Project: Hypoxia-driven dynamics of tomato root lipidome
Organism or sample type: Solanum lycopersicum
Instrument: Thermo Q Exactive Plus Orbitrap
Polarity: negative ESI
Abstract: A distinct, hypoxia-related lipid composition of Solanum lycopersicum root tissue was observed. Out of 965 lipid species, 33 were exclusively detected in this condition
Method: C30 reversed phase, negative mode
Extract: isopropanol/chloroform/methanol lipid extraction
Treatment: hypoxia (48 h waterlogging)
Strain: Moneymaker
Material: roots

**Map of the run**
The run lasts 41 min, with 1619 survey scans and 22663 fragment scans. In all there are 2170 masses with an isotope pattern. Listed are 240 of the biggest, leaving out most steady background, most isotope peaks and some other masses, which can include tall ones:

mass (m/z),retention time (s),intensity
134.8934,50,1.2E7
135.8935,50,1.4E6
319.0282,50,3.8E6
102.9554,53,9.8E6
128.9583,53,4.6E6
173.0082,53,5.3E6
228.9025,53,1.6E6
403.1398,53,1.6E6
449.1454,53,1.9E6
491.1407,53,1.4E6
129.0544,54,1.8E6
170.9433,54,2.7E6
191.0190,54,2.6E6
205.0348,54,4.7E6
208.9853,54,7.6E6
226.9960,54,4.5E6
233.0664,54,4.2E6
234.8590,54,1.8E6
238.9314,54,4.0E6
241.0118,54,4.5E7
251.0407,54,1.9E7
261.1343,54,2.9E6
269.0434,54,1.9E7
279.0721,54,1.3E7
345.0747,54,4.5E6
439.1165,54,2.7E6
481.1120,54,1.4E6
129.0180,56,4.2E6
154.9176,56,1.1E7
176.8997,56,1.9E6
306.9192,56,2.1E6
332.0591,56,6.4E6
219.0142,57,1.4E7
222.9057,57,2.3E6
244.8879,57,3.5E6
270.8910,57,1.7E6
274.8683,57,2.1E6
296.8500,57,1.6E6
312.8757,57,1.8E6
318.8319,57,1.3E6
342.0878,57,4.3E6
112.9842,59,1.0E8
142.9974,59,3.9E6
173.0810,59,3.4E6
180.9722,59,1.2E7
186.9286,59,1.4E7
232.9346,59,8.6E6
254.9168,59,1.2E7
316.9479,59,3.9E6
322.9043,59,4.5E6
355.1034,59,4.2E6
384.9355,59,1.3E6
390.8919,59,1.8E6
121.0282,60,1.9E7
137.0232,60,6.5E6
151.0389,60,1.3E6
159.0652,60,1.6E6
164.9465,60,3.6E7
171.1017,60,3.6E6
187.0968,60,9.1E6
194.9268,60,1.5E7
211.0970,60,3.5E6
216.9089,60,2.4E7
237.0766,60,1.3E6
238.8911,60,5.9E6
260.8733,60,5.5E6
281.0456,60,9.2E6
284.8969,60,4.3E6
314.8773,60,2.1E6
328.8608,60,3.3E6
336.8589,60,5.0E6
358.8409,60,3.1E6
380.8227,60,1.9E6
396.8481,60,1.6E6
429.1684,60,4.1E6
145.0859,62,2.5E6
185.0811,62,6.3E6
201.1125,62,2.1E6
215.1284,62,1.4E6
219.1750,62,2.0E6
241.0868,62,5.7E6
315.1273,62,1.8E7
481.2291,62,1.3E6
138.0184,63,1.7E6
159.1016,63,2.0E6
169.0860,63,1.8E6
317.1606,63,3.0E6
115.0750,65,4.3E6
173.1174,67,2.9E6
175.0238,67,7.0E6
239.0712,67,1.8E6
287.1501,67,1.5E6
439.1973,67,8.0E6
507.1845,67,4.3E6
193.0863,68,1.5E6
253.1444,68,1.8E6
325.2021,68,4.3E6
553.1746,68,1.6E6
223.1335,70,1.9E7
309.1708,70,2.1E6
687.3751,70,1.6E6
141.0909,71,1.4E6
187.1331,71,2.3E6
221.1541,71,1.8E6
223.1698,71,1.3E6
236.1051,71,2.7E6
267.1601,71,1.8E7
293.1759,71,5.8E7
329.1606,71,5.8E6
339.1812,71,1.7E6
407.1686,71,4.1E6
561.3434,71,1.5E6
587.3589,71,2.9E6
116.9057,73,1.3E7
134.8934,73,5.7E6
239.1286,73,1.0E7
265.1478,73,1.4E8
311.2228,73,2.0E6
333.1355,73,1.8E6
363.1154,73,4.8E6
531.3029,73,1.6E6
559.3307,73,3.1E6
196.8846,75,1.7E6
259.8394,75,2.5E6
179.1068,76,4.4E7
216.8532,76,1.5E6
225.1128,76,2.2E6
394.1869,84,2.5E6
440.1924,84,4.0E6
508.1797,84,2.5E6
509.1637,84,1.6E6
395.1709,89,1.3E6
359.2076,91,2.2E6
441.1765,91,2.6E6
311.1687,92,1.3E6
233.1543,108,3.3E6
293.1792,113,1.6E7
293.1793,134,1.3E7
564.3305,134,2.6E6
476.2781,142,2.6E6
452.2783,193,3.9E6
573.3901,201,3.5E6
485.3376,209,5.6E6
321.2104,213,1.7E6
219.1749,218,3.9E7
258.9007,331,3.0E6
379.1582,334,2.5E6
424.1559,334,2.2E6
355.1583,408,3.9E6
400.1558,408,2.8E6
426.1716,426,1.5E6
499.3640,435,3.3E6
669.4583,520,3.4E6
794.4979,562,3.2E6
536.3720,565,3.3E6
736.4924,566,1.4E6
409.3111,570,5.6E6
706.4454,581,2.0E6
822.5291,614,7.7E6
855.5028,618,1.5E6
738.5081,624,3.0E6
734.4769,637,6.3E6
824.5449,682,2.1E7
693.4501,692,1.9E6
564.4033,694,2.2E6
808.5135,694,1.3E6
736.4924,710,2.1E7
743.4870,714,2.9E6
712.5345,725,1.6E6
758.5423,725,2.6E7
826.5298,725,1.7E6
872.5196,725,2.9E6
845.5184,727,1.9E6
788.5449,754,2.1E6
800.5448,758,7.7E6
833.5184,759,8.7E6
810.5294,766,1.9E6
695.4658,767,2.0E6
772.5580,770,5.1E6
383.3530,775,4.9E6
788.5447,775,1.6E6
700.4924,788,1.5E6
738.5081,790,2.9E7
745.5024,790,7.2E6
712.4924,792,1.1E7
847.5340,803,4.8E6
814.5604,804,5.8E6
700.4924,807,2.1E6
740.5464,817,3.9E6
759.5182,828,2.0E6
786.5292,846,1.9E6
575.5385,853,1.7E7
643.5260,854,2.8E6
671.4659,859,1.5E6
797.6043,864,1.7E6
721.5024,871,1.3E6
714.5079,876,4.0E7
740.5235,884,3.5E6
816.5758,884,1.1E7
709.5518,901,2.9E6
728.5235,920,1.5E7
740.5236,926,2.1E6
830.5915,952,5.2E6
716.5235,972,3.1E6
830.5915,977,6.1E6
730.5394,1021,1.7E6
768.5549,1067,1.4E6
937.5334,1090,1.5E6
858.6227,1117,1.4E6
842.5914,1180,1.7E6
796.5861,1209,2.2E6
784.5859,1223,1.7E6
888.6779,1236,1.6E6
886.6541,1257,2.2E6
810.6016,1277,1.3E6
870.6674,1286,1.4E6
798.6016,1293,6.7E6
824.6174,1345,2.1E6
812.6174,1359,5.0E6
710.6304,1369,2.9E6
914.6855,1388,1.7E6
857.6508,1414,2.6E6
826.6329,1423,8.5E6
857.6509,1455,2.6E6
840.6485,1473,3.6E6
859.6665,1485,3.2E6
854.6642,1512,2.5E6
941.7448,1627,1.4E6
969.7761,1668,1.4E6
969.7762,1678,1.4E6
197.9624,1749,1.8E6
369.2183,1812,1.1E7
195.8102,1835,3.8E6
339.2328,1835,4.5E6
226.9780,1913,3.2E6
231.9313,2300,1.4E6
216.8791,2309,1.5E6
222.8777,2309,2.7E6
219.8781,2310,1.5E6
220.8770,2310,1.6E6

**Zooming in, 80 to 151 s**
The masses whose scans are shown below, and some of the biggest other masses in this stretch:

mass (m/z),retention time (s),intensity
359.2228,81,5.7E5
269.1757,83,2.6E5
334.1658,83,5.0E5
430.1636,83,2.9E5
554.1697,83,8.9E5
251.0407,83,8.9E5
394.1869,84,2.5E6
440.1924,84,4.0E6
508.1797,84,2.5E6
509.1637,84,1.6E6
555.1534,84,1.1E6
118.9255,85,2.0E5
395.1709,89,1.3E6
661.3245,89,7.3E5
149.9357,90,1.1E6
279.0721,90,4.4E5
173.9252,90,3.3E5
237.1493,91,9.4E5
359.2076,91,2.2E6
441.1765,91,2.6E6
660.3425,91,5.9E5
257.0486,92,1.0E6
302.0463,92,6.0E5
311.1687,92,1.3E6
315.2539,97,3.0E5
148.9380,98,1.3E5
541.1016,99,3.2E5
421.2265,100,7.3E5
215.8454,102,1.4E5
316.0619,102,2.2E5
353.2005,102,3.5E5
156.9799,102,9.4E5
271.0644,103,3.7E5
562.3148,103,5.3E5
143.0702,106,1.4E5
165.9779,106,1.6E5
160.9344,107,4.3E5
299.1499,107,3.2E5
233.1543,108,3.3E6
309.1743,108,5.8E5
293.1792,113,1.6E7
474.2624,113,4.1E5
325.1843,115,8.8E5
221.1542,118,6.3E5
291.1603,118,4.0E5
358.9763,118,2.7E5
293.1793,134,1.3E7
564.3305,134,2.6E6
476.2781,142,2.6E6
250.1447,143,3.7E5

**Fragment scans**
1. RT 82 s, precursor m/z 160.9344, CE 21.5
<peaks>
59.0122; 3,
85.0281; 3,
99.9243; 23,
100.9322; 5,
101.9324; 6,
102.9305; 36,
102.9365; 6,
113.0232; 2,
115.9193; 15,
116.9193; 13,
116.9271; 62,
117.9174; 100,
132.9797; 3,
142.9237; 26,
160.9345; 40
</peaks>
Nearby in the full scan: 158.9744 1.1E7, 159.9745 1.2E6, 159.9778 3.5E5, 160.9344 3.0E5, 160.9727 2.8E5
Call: Likely inorganic or metal-containing ion. The spectrum may be mixed.

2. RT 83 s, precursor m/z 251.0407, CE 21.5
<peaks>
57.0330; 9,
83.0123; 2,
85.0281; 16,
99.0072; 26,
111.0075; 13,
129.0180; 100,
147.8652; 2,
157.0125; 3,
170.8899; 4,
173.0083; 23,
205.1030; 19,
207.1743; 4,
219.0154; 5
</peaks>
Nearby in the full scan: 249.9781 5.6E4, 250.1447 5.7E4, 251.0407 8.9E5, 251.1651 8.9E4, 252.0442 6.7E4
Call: The ion is C8H11O9-.

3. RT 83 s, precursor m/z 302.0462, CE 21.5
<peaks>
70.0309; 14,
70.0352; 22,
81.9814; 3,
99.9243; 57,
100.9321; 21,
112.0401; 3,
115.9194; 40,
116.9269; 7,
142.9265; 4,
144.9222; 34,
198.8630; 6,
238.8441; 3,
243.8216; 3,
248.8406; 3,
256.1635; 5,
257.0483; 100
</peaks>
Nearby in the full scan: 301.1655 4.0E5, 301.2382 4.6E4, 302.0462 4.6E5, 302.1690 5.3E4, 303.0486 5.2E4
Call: Likely inorganic or metal-containing ion.

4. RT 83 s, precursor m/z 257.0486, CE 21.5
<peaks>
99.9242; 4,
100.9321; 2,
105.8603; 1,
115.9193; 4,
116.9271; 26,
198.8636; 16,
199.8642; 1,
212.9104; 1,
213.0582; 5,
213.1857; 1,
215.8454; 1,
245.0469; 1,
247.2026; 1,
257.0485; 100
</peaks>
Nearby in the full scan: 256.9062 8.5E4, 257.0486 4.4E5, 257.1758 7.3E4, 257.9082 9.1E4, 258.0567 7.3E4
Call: Likely inorganic or metal-containing ion.

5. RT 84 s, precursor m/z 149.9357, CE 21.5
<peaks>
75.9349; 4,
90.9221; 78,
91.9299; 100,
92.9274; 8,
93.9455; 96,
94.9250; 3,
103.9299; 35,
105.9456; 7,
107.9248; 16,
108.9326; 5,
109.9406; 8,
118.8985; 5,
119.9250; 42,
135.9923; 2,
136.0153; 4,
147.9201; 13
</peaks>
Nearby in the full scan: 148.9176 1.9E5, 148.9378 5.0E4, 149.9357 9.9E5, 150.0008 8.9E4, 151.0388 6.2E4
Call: Likely inorganic or metal-containing ion.

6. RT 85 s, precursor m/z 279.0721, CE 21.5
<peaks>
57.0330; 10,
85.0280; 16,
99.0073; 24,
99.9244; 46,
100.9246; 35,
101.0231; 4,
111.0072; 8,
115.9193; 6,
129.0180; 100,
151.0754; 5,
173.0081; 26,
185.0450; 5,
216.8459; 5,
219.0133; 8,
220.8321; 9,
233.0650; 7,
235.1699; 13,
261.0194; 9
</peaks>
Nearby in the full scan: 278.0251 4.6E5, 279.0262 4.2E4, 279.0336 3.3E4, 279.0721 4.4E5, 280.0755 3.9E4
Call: The ion is C10H15O9-.

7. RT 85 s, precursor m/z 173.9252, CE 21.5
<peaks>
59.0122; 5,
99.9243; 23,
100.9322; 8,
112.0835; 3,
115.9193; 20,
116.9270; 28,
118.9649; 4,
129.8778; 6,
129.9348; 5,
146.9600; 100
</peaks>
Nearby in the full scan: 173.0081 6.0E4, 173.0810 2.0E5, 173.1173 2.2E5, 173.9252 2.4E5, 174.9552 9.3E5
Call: Likely inorganic or metal-containing ion.

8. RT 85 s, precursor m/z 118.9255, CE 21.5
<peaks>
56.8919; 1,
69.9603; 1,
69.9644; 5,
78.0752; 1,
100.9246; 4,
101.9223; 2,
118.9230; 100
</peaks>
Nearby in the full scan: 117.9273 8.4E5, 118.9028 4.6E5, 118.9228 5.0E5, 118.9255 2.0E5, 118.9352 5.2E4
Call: Likely inorganic or metal-containing ion. This scan alone may not settle the call. The spectrum may be mixed.

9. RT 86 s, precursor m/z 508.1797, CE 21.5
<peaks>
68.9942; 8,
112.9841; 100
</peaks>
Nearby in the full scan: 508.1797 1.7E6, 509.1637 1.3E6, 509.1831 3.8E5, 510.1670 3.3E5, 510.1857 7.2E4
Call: Tentative composition C22H31NNaO11-. Another ion of the same compound would help confirm this.

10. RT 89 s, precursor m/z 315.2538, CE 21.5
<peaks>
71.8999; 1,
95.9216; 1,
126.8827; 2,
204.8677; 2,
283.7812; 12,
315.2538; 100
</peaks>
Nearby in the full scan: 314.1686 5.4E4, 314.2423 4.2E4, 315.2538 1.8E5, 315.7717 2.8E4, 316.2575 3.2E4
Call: Tentative composition C18H35O4-.

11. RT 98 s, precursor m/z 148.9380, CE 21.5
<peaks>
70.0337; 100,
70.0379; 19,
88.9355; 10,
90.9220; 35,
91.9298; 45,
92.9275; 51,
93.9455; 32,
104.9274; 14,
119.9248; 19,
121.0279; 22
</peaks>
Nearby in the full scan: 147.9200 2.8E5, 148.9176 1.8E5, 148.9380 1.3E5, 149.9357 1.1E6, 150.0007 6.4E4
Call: Likely inorganic or metal-containing ion. The spectrum may be mixed.

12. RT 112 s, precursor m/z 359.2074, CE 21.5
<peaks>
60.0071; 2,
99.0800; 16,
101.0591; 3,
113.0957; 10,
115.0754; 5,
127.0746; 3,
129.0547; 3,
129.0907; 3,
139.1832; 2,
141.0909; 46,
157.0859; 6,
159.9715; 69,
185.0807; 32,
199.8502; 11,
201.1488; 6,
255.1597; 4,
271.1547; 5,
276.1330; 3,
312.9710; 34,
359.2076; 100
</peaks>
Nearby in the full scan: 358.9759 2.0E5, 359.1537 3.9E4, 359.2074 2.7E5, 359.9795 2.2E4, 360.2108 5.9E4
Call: Tentative composition C18H31O7-.

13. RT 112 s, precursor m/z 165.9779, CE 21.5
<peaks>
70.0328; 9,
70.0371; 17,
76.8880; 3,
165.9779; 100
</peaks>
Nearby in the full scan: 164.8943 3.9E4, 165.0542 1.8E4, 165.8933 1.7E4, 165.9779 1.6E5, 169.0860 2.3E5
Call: Likely inorganic or metal-containing ion. This scan alone may not settle the call.

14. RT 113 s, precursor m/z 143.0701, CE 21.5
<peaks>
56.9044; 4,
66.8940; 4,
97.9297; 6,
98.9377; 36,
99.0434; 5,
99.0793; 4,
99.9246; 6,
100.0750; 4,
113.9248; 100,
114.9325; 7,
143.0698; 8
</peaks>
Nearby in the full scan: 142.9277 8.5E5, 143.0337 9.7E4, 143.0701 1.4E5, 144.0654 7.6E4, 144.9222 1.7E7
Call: Likely inorganic or metal-containing ion. The spectrum may be mixed.

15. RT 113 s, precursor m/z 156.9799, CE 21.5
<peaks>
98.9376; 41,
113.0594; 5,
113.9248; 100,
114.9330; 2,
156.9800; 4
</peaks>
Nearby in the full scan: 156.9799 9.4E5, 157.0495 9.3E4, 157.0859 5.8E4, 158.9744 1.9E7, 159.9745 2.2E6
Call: Likely inorganic or metal-containing ion.

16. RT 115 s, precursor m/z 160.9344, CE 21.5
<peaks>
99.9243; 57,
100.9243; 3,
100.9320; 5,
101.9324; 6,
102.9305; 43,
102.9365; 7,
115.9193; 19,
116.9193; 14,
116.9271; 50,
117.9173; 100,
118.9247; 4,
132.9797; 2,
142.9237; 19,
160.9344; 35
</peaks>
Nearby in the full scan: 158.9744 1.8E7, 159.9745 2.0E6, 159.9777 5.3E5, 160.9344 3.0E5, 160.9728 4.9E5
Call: Likely inorganic or metal-containing ion. The spectrum may be mixed.

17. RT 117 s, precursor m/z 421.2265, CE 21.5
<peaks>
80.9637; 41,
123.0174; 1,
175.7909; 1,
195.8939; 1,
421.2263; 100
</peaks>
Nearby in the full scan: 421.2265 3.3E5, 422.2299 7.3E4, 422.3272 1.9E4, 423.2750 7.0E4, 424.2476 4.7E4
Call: Tentative composition C20H37O7S-.

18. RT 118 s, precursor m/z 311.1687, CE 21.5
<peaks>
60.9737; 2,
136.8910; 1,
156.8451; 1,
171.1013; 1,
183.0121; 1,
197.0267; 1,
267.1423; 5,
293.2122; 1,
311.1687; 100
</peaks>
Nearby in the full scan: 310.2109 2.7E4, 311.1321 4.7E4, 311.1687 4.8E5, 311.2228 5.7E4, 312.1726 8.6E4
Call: Ion C17H27O3S-, likely [M-H]- of C17H28O3S; structure open. Class: Benzene and substituted derivatives.
Peaks: 311.1687: precursor; 267.1423: C15H23O2S- (C2H4O lost); 197.0267: C9H9O3S- (C8H18 lost); 183.0121: C8H7O3S- (C9H20 lost)

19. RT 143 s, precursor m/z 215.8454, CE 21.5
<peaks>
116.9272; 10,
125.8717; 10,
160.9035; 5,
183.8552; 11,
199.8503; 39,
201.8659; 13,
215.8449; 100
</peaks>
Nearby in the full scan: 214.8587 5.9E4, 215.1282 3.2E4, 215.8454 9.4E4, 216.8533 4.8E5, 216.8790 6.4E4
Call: Likely inorganic or metal-containing ion.

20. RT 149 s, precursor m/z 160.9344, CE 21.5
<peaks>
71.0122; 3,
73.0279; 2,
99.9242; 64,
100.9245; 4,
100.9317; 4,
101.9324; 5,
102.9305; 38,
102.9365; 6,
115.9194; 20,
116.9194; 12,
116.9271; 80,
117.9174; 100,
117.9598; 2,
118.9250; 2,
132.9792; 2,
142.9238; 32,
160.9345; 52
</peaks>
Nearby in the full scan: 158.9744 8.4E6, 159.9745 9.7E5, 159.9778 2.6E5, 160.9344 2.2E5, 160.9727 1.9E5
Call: Likely inorganic or metal-containing ion. The spectrum may be mixed.

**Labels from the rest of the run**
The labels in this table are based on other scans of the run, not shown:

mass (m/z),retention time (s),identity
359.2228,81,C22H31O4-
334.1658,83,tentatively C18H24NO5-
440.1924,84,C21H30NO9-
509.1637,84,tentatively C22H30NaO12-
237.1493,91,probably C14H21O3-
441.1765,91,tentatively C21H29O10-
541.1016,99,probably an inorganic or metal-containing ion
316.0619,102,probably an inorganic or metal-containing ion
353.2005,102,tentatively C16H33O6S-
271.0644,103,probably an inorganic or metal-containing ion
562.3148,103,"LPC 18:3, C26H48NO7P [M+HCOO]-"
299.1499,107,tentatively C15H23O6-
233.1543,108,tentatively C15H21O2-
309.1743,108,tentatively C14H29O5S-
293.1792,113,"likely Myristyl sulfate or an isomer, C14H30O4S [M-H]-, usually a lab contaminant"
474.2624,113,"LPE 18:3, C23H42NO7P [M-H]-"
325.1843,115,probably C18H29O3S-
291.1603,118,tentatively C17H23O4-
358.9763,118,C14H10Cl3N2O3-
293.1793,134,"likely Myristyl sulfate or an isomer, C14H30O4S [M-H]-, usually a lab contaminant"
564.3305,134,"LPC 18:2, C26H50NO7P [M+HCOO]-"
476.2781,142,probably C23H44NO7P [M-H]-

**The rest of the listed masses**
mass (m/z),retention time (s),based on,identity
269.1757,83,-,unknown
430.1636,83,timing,probably [M+Cl]- of the molecule that gives 440.1924 (C20H29NO7)
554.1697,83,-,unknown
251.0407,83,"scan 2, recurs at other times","probably C8H11O9- (perhaps background, or a peak's tail)"
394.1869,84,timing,probably [M-H]- of the molecule that gives 440.1924 (C20H29NO7)
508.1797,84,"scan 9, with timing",probably [M+HCOO+HCOONa]- of the molecule that gives 440.1924 (C20H29NO7)
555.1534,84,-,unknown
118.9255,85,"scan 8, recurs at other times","probably an inorganic or metal-containing ion (perhaps background, or a peak's tail)"
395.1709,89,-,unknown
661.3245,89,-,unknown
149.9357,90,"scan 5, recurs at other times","probably an inorganic or metal-containing ion (perhaps background, or a peak's tail)"
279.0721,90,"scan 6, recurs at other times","probably C10H15O9- (perhaps background, or a peak's tail)"
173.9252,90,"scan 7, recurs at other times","probably an inorganic or metal-containing ion (perhaps background, or a peak's tail)"
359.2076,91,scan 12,tentatively C18H31O7-
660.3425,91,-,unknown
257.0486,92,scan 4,probably an inorganic or metal-containing ion
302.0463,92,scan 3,probably an inorganic or metal-containing ion
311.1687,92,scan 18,probably C17H28O3S [M-H]-
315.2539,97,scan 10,tentatively C18H35O4-
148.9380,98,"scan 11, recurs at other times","probably an inorganic or metal-containing ion (perhaps background, or a peak's tail)"
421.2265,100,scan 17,tentatively C20H37O7S-
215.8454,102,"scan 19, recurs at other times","probably an inorganic or metal-containing ion (perhaps background, or a peak's tail)"
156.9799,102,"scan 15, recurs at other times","probably an inorganic or metal-containing ion (perhaps background, or a peak's tail)"
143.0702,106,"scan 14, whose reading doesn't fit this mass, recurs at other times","unknown (perhaps background, or a peak's tail)"
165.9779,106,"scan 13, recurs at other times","probably an inorganic or metal-containing ion (perhaps background, or a peak's tail)"
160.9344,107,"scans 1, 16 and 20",probably an inorganic or metal-containing ion
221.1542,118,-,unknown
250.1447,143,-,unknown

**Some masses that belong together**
- At 84 s, 4 masses probably come from one molecule, C20H29NO7: 440.1924 [M+HCOO]-, 394.1869 [M-H]-, 430.1636 [M+Cl]- and 508.1797 [M+HCOO+HCOONa]-.